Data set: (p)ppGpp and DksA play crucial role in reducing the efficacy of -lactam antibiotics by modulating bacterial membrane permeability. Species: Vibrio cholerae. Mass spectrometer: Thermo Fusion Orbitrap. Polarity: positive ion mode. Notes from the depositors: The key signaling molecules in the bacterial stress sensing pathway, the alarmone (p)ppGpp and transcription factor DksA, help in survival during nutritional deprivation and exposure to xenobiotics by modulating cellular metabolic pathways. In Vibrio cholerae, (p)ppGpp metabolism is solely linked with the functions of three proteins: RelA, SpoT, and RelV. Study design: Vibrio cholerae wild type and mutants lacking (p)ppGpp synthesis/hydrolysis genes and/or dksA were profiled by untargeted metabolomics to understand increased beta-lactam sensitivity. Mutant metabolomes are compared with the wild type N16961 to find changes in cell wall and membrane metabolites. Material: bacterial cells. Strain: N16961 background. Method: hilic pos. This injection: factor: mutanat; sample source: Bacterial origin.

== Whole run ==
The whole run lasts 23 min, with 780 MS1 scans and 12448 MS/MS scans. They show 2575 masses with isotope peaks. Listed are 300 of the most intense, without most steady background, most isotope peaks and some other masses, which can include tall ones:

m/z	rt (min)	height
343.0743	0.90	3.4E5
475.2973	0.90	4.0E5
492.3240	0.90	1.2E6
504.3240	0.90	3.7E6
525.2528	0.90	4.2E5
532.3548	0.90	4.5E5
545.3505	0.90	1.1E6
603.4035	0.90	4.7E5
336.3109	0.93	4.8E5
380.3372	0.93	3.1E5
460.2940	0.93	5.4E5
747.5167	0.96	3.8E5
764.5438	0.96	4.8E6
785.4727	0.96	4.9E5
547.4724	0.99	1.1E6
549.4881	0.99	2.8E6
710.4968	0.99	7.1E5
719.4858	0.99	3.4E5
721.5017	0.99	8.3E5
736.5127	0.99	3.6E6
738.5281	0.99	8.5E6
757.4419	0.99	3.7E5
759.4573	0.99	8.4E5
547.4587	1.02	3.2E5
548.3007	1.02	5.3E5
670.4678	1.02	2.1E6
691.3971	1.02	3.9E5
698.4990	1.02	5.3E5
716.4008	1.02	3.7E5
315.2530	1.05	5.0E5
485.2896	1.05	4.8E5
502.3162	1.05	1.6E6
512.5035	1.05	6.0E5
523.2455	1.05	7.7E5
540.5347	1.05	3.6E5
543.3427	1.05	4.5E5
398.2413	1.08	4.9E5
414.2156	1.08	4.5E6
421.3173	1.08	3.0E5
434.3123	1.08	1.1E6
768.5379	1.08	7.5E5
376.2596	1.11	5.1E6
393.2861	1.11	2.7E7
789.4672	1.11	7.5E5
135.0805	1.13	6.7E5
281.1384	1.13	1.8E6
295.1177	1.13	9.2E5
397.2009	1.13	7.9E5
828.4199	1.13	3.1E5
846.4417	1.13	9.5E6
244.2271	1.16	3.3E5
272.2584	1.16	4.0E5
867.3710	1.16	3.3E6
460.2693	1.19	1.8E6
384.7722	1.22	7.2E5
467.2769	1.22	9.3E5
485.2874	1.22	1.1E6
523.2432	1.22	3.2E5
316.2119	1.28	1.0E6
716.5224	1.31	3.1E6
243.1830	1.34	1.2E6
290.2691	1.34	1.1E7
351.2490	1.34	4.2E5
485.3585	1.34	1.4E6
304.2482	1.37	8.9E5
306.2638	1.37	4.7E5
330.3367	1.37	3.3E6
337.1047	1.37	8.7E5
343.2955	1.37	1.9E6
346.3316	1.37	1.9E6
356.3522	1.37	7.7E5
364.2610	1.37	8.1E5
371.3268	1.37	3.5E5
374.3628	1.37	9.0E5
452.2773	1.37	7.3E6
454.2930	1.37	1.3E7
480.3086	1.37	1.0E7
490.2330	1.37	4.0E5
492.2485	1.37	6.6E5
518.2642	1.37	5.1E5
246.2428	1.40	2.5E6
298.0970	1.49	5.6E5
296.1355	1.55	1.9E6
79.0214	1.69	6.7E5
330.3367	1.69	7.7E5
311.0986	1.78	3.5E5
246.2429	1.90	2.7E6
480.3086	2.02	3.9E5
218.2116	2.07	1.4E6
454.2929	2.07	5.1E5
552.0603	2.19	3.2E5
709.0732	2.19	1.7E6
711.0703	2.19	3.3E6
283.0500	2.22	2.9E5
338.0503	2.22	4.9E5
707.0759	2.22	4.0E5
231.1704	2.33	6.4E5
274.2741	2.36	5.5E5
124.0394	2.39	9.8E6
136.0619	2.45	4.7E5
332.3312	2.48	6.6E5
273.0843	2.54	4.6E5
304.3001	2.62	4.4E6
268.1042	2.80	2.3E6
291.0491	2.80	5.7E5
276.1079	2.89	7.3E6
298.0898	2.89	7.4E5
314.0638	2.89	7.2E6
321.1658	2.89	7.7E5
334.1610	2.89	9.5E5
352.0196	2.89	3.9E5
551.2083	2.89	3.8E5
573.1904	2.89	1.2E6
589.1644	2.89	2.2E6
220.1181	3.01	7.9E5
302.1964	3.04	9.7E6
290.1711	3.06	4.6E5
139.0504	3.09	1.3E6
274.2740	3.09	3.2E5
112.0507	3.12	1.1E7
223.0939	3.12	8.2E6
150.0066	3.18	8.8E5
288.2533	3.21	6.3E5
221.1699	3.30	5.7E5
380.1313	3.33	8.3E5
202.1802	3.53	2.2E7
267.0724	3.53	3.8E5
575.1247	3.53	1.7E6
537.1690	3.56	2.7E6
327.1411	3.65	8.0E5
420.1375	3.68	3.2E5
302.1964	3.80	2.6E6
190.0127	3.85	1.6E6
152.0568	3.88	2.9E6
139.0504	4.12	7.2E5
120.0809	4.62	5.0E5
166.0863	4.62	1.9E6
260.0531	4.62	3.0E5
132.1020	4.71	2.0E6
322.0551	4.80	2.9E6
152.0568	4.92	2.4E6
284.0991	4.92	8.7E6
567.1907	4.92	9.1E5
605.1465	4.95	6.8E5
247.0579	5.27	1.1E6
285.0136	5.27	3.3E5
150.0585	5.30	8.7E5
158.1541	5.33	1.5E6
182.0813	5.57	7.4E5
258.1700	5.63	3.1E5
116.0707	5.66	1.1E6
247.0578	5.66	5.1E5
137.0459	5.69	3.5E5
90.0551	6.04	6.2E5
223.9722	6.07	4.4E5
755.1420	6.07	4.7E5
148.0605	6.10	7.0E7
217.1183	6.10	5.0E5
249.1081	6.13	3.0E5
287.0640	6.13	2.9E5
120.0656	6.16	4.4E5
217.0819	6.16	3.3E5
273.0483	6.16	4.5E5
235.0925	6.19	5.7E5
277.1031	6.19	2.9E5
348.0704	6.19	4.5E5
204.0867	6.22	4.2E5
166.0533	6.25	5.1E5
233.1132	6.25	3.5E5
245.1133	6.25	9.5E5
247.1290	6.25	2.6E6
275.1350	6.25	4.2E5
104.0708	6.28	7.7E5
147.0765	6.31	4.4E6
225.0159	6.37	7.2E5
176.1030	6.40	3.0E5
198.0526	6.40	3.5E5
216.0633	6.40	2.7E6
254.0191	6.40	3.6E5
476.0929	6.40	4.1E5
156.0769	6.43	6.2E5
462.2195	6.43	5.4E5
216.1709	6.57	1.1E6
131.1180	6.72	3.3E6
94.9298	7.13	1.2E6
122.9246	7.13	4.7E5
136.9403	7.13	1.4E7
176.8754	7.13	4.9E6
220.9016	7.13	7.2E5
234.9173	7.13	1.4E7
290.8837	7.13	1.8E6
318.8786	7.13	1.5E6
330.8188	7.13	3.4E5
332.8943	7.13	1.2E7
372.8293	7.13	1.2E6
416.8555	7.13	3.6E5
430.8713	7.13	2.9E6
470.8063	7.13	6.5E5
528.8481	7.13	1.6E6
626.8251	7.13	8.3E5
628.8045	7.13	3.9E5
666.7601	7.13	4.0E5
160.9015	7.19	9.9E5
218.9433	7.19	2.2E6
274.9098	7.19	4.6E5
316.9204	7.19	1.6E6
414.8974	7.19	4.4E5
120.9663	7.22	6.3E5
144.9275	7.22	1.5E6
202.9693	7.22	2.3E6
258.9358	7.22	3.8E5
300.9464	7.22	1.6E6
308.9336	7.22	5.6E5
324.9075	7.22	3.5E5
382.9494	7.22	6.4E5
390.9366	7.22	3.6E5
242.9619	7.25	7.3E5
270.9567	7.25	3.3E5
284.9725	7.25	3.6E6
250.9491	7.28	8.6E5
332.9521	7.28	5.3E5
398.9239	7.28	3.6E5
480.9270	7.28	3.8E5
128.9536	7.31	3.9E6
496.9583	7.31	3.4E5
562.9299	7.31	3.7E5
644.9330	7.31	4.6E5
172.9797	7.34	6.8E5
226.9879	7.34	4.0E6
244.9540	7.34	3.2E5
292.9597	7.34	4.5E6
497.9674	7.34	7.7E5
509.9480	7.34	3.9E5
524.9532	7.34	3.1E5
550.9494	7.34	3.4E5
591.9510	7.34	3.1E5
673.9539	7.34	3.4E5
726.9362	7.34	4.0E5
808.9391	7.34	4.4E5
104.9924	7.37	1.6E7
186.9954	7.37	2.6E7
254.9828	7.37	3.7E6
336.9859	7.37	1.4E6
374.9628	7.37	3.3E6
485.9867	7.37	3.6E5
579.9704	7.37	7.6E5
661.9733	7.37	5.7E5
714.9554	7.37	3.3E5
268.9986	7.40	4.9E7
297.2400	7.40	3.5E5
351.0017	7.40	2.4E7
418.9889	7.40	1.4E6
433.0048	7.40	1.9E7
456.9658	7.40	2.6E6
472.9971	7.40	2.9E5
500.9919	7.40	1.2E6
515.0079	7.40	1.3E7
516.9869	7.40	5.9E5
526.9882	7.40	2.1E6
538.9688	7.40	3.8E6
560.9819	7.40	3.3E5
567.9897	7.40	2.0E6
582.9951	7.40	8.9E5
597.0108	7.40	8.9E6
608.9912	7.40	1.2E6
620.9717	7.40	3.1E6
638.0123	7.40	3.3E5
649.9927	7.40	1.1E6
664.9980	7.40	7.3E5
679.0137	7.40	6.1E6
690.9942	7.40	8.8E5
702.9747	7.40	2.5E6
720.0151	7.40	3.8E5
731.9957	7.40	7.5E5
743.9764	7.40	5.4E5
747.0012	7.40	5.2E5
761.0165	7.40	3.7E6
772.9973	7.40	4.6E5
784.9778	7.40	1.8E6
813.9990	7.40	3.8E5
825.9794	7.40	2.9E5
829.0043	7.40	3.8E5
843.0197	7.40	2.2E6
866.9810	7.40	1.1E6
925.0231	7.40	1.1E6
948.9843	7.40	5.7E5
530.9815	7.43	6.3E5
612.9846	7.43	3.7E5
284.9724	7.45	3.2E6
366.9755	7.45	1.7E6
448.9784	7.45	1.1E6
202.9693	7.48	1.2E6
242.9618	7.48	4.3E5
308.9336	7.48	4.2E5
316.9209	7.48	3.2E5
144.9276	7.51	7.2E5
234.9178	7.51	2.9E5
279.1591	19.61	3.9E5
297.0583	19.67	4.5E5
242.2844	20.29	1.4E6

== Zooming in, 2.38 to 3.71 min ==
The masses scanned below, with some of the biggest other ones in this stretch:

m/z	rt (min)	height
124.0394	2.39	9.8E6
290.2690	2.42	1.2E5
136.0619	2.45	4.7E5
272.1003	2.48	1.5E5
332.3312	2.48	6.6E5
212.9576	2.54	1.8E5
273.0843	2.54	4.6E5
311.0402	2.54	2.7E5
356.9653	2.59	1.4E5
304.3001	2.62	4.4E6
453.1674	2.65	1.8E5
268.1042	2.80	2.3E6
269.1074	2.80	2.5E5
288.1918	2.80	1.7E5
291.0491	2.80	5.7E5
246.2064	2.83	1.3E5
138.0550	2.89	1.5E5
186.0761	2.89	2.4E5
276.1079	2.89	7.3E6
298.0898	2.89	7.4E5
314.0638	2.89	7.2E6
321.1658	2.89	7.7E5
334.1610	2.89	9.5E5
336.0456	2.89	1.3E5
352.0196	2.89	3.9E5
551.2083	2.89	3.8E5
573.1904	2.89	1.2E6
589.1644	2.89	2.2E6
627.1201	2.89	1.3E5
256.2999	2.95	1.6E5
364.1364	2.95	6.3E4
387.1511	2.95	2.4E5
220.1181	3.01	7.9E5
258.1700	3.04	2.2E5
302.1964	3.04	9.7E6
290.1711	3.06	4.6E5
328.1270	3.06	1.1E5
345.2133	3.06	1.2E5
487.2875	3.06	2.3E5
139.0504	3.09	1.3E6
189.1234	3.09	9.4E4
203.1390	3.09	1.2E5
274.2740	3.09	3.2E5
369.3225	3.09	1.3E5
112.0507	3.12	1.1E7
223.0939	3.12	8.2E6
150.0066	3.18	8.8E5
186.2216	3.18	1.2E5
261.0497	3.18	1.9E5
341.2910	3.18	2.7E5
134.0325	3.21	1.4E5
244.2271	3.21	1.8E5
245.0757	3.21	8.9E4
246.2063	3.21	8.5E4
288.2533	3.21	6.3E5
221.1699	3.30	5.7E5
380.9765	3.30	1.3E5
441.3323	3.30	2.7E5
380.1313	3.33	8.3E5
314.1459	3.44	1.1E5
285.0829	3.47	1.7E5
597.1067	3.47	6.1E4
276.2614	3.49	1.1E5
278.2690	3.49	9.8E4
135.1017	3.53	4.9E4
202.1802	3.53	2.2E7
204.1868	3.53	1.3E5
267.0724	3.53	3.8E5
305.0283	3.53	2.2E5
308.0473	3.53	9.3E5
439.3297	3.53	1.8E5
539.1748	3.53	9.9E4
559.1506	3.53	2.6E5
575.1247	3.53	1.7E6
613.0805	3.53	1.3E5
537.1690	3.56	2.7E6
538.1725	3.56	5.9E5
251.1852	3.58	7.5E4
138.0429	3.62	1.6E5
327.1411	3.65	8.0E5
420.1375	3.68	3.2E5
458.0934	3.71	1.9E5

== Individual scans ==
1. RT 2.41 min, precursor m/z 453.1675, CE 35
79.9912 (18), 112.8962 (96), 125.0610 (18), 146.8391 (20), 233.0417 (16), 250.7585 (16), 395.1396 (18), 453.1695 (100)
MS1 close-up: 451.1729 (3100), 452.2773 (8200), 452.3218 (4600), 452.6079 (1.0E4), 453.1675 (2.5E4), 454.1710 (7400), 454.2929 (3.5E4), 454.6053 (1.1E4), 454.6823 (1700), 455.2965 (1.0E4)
Ion formula probably C24H30KO6+. This ion alone may not settle the call. Much of the strong signal is not assigned to this ion.

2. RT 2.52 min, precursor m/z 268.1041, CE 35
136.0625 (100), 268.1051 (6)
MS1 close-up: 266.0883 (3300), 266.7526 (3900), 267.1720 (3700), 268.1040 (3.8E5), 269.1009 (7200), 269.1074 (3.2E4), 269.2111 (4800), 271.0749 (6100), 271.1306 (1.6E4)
[M+H]+ of C10H13N5O4; best candidate, uncertain: Adenosine, Nc1ncnc2c1ncn2C1OC(CO)C(O)C1O.
Assigned peaks: 268.1051 C10H14N5O4+ (precursor) | 136.0625 C5H6N5+
Candidates for C10H13N5O4 [M+H]+, with the chance of each: Adenosine, Nc1ncnc2c1ncn2C1OC(CO)C(O)C1O, p=0.54 | other, p=0.46

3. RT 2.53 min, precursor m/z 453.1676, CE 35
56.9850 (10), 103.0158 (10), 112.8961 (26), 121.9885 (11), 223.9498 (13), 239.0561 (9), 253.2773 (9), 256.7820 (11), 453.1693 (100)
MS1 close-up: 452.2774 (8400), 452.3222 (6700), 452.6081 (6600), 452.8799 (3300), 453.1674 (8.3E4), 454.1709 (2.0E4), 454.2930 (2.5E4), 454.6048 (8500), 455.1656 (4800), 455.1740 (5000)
Ion formula probably C24H30KO6+. This ion alone may not settle the call.

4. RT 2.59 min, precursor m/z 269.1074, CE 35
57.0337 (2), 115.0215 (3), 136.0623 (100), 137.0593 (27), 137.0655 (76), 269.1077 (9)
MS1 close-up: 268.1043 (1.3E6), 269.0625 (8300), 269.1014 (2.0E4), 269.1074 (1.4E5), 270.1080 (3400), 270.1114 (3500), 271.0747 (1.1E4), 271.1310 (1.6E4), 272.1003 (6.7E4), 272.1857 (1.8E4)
[M+H]+ of C10H13N5O4, probably Adenosine, Nc1ncnc2c1ncn2C1OC(CO)C(O)C1O. The selected precursor is its M+1 isotope peak.

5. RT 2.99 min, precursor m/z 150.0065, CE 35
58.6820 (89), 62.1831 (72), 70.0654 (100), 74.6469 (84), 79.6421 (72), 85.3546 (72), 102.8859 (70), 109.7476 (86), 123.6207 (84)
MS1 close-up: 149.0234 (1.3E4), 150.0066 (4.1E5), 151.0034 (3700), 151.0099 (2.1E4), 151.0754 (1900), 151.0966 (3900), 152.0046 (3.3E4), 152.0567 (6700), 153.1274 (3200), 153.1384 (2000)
Ion formula C4H5KN3O+; adduct and structure open. This ion alone may not settle the call. Much of the strong signal is not assigned to this ion.

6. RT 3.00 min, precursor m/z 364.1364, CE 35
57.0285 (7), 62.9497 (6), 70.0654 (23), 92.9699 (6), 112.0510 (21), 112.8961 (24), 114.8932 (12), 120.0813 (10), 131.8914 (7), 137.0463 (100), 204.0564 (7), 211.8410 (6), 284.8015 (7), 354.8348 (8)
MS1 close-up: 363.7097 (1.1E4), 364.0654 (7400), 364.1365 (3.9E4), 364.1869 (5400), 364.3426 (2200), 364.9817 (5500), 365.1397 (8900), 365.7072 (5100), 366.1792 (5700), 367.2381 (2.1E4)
No confident match or formula.

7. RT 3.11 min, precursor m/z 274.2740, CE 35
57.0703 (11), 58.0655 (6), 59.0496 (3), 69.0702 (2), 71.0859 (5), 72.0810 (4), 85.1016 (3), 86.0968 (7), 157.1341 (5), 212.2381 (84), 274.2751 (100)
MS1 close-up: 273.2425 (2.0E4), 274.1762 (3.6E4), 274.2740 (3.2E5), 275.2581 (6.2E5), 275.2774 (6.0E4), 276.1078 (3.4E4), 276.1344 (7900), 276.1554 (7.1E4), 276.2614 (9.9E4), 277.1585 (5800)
Ion formula C16H36NO2+; adduct and structure open.
Assigned peaks: 274.2751 C16H36NO2+ (precursor) | 212.2381 C14H30N+ | 86.0968 C5H12N+ | 85.1016 C6H13+ | 72.0810 C4H10N+ | 71.0859 C5H11+ | 58.0655 C3H8N+ | 57.0703 C4H9+

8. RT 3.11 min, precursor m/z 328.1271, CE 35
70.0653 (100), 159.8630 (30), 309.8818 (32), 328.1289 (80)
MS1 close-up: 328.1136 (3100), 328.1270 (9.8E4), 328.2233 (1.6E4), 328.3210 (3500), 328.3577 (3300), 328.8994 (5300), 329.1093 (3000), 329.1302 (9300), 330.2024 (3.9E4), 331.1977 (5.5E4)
Likely formula C12H23N3O5 ([M+K]+, ion C12H23KN3O5+). This ion alone may not settle the call.
Assigned peaks: 328.1289 C12H23KN3O5+ (precursor) | 70.0653 C4H8N+

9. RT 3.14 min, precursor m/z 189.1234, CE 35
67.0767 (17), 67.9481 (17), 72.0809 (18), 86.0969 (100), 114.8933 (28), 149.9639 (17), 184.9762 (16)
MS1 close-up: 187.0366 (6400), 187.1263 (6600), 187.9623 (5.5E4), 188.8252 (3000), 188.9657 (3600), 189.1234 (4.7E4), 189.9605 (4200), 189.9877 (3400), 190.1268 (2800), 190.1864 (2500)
Ion formula C8H17N2O3+; adduct and structure open. Class: Carboxylic acids and derivatives.
Assigned peaks: 86.0969 C5H12N+ | 72.0809 C4H10N+
Candidates for C8H16N2O3 [M+H]+, with the chance of each: Gly-Ile, CCC(C)C(NC(=O)CN)C(=O)O, p=0.20 | other, p=0.80

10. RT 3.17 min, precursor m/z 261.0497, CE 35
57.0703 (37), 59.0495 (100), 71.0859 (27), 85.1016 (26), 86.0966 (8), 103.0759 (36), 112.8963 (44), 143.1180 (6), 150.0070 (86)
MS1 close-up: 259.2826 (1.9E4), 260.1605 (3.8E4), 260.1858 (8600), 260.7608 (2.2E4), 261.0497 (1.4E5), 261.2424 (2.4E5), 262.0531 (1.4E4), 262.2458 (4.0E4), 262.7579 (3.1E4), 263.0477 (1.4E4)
Comes out with scan 5, and together they fit one molecule, C4H5N3O, as [M+K]+ there and [2M+K]+ here. That would make the ion C8H10KN6O2+.
Assigned peaks: 150.0070 C4H5KN3O+ | 59.0495 C3H7O+ | 57.0703 C4H9+

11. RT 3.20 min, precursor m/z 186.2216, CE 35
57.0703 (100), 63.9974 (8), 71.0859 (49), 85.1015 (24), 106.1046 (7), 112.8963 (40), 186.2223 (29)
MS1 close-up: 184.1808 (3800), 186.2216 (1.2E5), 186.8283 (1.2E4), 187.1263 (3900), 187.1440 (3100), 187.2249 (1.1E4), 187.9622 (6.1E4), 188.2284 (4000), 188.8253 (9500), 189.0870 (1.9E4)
Ion formula C12H28N+; adduct and structure open. Class: Organonitrogen compounds.
Assigned peaks: 186.2223 C12H28N+ (precursor) | 85.1015 C6H13+ | 71.0859 C5H11+ | 57.0703 C4H9+

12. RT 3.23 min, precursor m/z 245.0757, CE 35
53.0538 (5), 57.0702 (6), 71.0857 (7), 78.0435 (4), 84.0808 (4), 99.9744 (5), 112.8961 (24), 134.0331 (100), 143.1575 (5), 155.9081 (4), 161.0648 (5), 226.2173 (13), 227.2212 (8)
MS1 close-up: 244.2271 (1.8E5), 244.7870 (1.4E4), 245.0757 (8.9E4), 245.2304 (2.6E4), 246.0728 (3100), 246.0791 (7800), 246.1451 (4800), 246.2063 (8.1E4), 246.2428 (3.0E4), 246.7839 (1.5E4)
This mass peaks at the same time as that of scan 5, and together they fit one molecule, C4H5N3O, as [M+K]+ there and [2M+Na]+ here. The ion is then C8H10N6NaO2+.
Assigned peaks: 134.0331 C4H5N3NaO+ | 57.0702 C4H9+

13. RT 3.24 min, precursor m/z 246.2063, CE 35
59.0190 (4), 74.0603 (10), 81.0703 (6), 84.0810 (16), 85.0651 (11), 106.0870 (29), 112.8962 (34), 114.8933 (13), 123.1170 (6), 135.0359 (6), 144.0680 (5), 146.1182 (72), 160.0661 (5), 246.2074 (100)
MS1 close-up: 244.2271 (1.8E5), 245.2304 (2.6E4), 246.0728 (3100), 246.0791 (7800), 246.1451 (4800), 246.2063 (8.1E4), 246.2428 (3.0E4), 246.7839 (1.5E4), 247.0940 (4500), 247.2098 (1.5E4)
Likely formula C13H27NO3 ([M+H]+, ion C13H28NO3+).
Assigned peaks: 246.2074 C13H28NO3+ (precursor) | 146.1182 C7H16NO2+ | 123.1170 C9H15+ | 106.0870 C4H12NO2+ | 85.0651 C5H9O+ | 84.0810 C5H10N+ | 81.0703 C6H9+ | 74.0603 C3H8NO+
Candidates for C13H27NO3 [M+H]+, with the chance of each: CC1(C)CC(O)CC(C)(C)N1CCOCCO (in silico), p=0.17 | CC(C)(O)CON1C(C)(C)CC(O)CC1(C)C, p=0.09 | other, p=0.74

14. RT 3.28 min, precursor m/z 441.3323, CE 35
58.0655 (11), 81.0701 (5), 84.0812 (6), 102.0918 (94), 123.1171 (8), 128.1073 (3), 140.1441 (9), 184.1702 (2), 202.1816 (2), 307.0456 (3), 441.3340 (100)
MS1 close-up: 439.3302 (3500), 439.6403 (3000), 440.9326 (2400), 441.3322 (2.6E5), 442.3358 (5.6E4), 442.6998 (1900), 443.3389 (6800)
Ion formula C24H45N2O5+; adduct and structure open. Class: Piperidines.
Assigned peaks: 441.3340 C24H45N2O5+ (precursor) | 140.1441 C9H18N+ | 123.1171 C9H15+ | 102.0918 C5H12NO+ | 84.0812 C5H10N+ | 81.0701 C6H9+ | 58.0655 C3H8N+

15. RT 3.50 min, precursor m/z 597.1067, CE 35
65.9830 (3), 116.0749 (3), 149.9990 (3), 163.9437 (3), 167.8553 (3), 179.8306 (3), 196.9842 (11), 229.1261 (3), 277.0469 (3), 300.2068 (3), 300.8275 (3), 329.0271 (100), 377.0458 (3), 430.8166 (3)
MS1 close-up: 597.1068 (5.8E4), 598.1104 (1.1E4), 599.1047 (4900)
Ion formula C20H23KN8NaO10+; adduct and structure open. This ion alone may not settle the call.

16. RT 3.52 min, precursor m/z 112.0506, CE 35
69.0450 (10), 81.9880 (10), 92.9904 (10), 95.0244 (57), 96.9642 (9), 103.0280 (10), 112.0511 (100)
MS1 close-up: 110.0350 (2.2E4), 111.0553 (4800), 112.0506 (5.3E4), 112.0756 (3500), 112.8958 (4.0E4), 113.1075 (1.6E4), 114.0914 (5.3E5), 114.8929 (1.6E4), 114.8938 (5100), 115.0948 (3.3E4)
This mass peaks at the same time as that of scan 5, and the two masses fit one molecule, C4H5N3O, as [M+K]+ there and [M+H]+ here. [M+H]+ of C4H5N3O; best candidate, uncertain: Cytosine, N=c1ccnc(O)[nH]1.
Assigned peaks: 112.0511 C4H6N3O+ (precursor) | 95.0244 C4H3N2O+ | 69.0450 C3H5N2+
Candidates for C4H5N3O [M+H]+, with the chance of each: Cytosine, N=c1ccnc(O)[nH]1, p=0.61 | other, p=0.39

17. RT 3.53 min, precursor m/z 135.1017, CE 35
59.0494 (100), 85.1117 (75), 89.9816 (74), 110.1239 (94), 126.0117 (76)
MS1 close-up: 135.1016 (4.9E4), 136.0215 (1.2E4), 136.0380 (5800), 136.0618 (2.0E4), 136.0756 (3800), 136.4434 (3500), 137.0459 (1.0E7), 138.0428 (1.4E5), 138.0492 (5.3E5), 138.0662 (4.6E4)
Likely formula C6H14O3 ([M+H]+, ion C6H15O3+). Much of the strong signal is not assigned to this ion.

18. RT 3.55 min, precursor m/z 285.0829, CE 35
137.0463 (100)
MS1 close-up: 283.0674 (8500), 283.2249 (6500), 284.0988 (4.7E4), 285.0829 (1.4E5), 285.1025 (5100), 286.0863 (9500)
Likely formula C10H12N4O6 ([M+H]+, ion C10H13N4O6+). Class: Purine nucleosides.
Assigned peaks: 137.0463 C5H5N4O+
Candidates for C10H12N4O6 [M+H]+, with the chance of each: O=c1[nH]cnc2c1ncn2C1(O)OC(CO)C(O)C1O, p=0.25 | O=c1[nH]cnc2c1ncn2C1OC(C(O)O)C(O)C1O, p=0.07 | other, p=0.68

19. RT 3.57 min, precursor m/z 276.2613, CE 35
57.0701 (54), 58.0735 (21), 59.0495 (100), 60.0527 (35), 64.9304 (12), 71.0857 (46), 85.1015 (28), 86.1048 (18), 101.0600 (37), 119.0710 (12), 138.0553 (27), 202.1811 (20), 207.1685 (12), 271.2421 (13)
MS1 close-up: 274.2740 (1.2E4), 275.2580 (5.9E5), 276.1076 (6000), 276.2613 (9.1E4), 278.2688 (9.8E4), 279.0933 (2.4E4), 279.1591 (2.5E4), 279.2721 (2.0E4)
Likely formula C16H34O3 ([M+H]+, ion C16H35O3+). The selected precursor is its M+1 isotope peak.

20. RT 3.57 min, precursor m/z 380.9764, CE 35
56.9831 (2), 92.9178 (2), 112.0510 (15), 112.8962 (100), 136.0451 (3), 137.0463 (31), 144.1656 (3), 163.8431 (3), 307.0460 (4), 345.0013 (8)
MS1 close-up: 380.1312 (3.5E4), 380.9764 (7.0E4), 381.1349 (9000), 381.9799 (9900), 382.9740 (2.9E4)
Likely inorganic or metal-containing ion. A better scan would help confirm this.

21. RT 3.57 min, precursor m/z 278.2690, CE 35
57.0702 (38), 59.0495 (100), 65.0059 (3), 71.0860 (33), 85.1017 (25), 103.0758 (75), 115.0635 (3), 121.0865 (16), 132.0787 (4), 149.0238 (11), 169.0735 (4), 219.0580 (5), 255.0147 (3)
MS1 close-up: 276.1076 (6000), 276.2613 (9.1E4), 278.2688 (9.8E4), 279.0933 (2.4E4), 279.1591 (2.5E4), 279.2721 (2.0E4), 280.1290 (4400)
[M+NH4]+ of C15H32O3; a weak lead is 1-[2-(2-methoxyethoxy)ethoxy]decane, CCCCCCCCCCOCCOCCOC or something close to it. Class: Organooxygen compounds.
Assigned peaks: 121.0865 C5H13O3+ | 103.0758 C5H11O2+ | 85.1017 C6H13+ | 71.0860 C5H11+ | 59.0495 C3H7O+ | 57.0702 C4H9+

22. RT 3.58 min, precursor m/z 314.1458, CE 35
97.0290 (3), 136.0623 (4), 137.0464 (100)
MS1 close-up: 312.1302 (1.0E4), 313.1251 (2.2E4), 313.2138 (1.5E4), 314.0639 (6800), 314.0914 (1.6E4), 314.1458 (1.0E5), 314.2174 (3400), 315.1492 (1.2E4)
Ion formula probably C12H20N5O5+. A better scan would help confirm this.
Assigned peaks: 137.0464 C5H5N4O+ | 136.0623 C5H6N5+

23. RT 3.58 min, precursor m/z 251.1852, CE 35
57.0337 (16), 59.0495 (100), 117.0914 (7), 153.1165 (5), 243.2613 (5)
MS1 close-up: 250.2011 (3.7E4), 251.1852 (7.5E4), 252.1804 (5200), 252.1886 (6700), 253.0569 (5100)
[M+H]+ of C12H26O5; best candidate, uncertain: Tetrapropylene glycol, CC(O)COC(C)COC(C)COC(C)CO. Class: Organooxygen compounds.
Assigned peaks: 117.0914 C6H13O2+ | 59.0495 C3H7O+ | 57.0337 C3H5O+
Candidates for C12H26O5 [M+H]+, with the chance of each: Tetrapropylene glycol, CC(O)COC(C)COC(C)COC(C)CO, p=0.53 | CC(O)COC(C)COCC(C)OCC(C)O, p=0.06 | 1-[2-[2-(2-hydroxypropoxy)propoxy]propoxy]propan-2-ol, CC(O)COCC(C)OCC(C)OCC(C)O, p=0.05 | CC(O)COCC(C)OC(C)COCC(C)O, p=0.05 | 3-[3-[3-(3-hydroxypropoxy)propoxy]propoxy]propan-1-ol, OCCCOCCCOCCCOCCCO, p=0.05 | other, p=0.26

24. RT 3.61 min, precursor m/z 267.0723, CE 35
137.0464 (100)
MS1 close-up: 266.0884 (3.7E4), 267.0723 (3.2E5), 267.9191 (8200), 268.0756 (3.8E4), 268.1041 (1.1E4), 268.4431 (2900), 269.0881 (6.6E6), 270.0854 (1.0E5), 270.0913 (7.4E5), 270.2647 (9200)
Likely formula C10H10N4O5 ([M+H]+, ion C10H11N4O5+).
Assigned peaks: 137.0464 C5H5N4O+
Candidates for C10H10N4O5 [M+H]+, with the chance of each: O=CC(CO)OC(C=O)n1cnc2c(=O)[nH]cnc21, p=0.45 | other, p=0.55

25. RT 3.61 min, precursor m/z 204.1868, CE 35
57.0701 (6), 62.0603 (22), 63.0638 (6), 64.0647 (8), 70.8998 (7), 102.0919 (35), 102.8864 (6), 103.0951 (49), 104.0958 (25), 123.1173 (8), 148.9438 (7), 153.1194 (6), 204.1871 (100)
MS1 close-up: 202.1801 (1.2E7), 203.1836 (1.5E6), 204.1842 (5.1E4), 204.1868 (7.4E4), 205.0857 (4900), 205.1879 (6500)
Ion formula C11H24NO2+; adduct and structure open. The selected precursor is its M+2 isotope peak.

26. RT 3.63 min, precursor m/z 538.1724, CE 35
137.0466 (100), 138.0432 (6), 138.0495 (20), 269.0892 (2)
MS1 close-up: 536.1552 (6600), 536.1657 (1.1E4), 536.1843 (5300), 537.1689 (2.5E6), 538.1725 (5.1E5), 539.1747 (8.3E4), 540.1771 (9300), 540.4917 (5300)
Ion formula C20H25N8O10+; adduct and structure open. The selected precursor is its M+1 isotope peak.

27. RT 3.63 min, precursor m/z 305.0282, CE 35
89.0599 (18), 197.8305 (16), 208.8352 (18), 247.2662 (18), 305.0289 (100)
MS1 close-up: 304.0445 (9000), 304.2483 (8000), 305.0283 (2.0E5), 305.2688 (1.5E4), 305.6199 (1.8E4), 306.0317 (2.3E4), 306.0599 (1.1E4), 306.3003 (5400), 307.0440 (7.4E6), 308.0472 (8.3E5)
Comes out with scan 24, and together they fit one molecule, C10H10N4O5, as [M+H]+ there and [M+K]+ here. The ion is then C10H10KN4O5+.

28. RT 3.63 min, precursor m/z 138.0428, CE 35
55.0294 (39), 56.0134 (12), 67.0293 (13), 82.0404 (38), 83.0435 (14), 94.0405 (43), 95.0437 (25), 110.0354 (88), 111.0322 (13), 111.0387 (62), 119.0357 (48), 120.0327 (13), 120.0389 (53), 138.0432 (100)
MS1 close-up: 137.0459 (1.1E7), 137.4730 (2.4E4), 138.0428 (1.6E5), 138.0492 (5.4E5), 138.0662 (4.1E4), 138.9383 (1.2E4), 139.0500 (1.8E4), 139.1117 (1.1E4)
Unassigned. The spectrum may be mixed.

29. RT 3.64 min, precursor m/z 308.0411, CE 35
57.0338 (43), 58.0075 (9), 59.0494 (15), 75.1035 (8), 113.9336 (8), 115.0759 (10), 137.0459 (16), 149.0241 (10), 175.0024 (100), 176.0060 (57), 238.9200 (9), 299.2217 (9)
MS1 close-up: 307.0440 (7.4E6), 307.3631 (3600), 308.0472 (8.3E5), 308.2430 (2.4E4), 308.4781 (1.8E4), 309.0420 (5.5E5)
No confident match or formula. The spectrum may be mixed.

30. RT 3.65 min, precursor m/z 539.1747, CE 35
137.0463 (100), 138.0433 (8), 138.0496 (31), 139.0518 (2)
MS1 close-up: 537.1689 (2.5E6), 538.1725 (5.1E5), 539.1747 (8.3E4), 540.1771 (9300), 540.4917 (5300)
Ion formula probably C20H25N8O10+. The selected precursor is its M+2 isotope peak.

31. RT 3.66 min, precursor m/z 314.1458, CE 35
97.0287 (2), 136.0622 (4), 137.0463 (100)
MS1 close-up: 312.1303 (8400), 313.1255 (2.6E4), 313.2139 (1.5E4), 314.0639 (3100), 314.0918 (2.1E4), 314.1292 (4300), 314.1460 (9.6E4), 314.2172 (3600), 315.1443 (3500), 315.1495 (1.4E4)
Ion formula probably C12H20N5O5+. A better scan would help confirm this.
Assigned peaks: 137.0463 C5H5N4O+ | 136.0622 C5H6N5+

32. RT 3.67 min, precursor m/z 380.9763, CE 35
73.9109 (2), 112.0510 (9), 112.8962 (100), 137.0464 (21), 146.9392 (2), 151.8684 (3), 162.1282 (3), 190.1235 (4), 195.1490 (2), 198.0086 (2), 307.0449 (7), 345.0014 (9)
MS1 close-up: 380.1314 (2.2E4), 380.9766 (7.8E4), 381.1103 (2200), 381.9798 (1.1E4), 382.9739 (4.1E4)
Likely inorganic or metal-containing ion. A better scan would help confirm this.

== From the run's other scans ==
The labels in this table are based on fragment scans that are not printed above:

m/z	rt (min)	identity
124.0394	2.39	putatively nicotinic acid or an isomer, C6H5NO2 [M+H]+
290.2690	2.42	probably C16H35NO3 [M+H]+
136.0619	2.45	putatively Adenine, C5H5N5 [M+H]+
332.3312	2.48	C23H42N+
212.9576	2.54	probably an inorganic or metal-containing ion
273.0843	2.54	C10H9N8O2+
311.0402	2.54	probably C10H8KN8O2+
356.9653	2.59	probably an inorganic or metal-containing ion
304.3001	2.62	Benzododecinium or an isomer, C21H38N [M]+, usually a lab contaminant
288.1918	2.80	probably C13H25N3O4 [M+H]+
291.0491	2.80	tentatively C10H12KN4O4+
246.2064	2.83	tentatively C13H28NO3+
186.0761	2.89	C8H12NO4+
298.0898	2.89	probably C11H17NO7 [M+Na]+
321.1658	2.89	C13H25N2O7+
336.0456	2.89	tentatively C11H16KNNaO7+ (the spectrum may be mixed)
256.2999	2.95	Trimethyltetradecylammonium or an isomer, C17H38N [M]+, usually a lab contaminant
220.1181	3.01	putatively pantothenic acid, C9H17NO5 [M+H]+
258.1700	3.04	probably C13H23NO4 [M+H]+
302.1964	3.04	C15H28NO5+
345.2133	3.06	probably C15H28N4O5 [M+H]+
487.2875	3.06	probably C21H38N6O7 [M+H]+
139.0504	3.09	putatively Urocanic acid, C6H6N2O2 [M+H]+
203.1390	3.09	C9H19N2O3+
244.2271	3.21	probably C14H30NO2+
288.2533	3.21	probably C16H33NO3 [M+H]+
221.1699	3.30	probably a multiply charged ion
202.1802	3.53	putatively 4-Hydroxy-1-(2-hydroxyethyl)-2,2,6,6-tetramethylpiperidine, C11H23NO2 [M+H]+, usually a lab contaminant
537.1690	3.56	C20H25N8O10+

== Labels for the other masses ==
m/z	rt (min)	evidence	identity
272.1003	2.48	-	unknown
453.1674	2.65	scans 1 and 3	tentatively C24H30KO6+ (the spectrum may be mixed)
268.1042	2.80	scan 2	tentatively Adenosine, C10H13N5O4 [M+H]+
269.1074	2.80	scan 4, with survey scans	probably an isotope peak of 268.1042
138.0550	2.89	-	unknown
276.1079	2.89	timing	probably [M+H]+ of the molecule that gives 298.0898 (C11H17NO7)
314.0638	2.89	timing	probably [M+K]+ of the molecule that gives 298.0898 (C11H17NO7)
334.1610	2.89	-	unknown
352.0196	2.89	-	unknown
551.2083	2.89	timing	probably [2M+H]+ of the molecule that gives 298.0898 (C11H17NO7)
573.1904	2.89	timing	probably [2M+Na]+ of the molecule that gives 298.0898 (C11H17NO7)
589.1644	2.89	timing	probably [2M+K]+ of the molecule that gives 298.0898 (C11H17NO7)
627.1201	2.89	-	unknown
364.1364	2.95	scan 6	unknown
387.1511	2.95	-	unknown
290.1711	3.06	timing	probably [M+H]+ of the molecule that gives 328.1270 (C12H23N3O5)
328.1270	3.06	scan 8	probably C12H23N3O5 [M+K]+
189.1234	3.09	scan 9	C8H17N2O3+
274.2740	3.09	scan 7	C16H36NO2+
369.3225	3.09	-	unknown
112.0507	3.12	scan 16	tentatively Cytosine, C4H5N3O [M+H]+
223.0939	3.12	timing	probably [2M+H]+ of the molecule that gives 112.0507 (tentatively Cytosine)
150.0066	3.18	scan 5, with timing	probably [M+K]+ of the molecule that gives 112.0507 (tentatively Cytosine)
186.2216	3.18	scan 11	C12H28N+
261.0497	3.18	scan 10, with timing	probably [2M+K]+ of the molecule that gives 112.0507 (tentatively Cytosine)
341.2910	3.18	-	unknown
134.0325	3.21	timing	probably [M+Na]+ of the molecule that gives 112.0507 (tentatively Cytosine)
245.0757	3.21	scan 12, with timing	probably [2M+Na]+ of the molecule that gives 112.0507 (tentatively Cytosine)
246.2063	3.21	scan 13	probably C13H27NO3 [M+H]+
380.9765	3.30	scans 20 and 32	probably an inorganic or metal-containing ion
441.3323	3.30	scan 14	C24H45N2O5+
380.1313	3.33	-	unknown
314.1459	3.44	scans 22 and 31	tentatively C12H20N5O5+
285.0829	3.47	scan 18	probably C10H12N4O6 [M+H]+
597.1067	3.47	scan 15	probably C20H23KN8NaO10+
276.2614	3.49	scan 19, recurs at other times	perhaps an isotope peak of C16H35O3+ (perhaps background, or a peak's tail)
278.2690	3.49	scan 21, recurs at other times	tentatively 1-[2-(2-methoxyethoxy)ethoxy]decane or an isomer, C15H32O3 [M+NH4]+, usually a lab contaminant (perhaps background, or a peak's tail)
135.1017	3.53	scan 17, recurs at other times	probably C6H14O3 [M+H]+ (the spectrum may be mixed) (perhaps background, or a peak's tail)
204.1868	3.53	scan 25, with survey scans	probably an isotope peak of 202.1802
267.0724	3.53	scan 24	probably C10H10N4O5 [M+H]+
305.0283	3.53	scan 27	probably C10H10KN4O5+
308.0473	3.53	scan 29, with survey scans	probably an isotope peak of 307.0440
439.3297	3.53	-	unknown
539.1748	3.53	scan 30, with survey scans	probably an isotope peak of 537.1690
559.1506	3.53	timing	probably [M+Na]+ of the molecule that gives 537.1690 (C20H24N8O10)
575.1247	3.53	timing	probably [M+K]+ of the molecule that gives 537.1690 (C20H24N8O10)
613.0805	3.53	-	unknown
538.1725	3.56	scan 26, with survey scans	probably an isotope peak of 537.1690
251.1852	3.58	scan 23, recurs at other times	tentatively Tetrapropylene glycol, C12H26O5 [M+H]+, usually a lab contaminant (perhaps background, or a peak's tail)
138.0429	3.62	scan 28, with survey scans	probably an isotope peak of 137.0459
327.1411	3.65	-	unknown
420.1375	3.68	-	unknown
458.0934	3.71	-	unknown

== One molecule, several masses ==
- At 2.89 min, 6 masses probably come from one molecule, C11H17NO7: 298.0898 [M+Na]+, 276.1079 [M+H]+, 314.0638 [M+K]+, 551.2083 [2M+H]+, 573.1904 [2M+Na]+ and 589.1644 [2M+K]+.
- At 3.06 min, 2 masses probably come from one molecule, C12H23N3O5: 328.1270 [M+K]+ and 290.1711 [M+H]+.
- At 3.12 min, 6 masses probably come from one molecule, tentatively Cytosine (C4H5N3O): 112.0507 [M+H]+, 134.0325 [M+Na]+, 150.0066 [M+K]+, 223.0939 [2M+H]+, 245.0757 [2M+Na]+ and 261.0497 [2M+K]+.
- At 3.56 min, 3 masses probably come from one molecule, C20H24N8O10: 537.1690 [M+H]+, 559.1506 [M+Na]+ and 575.1247 [M+K]+.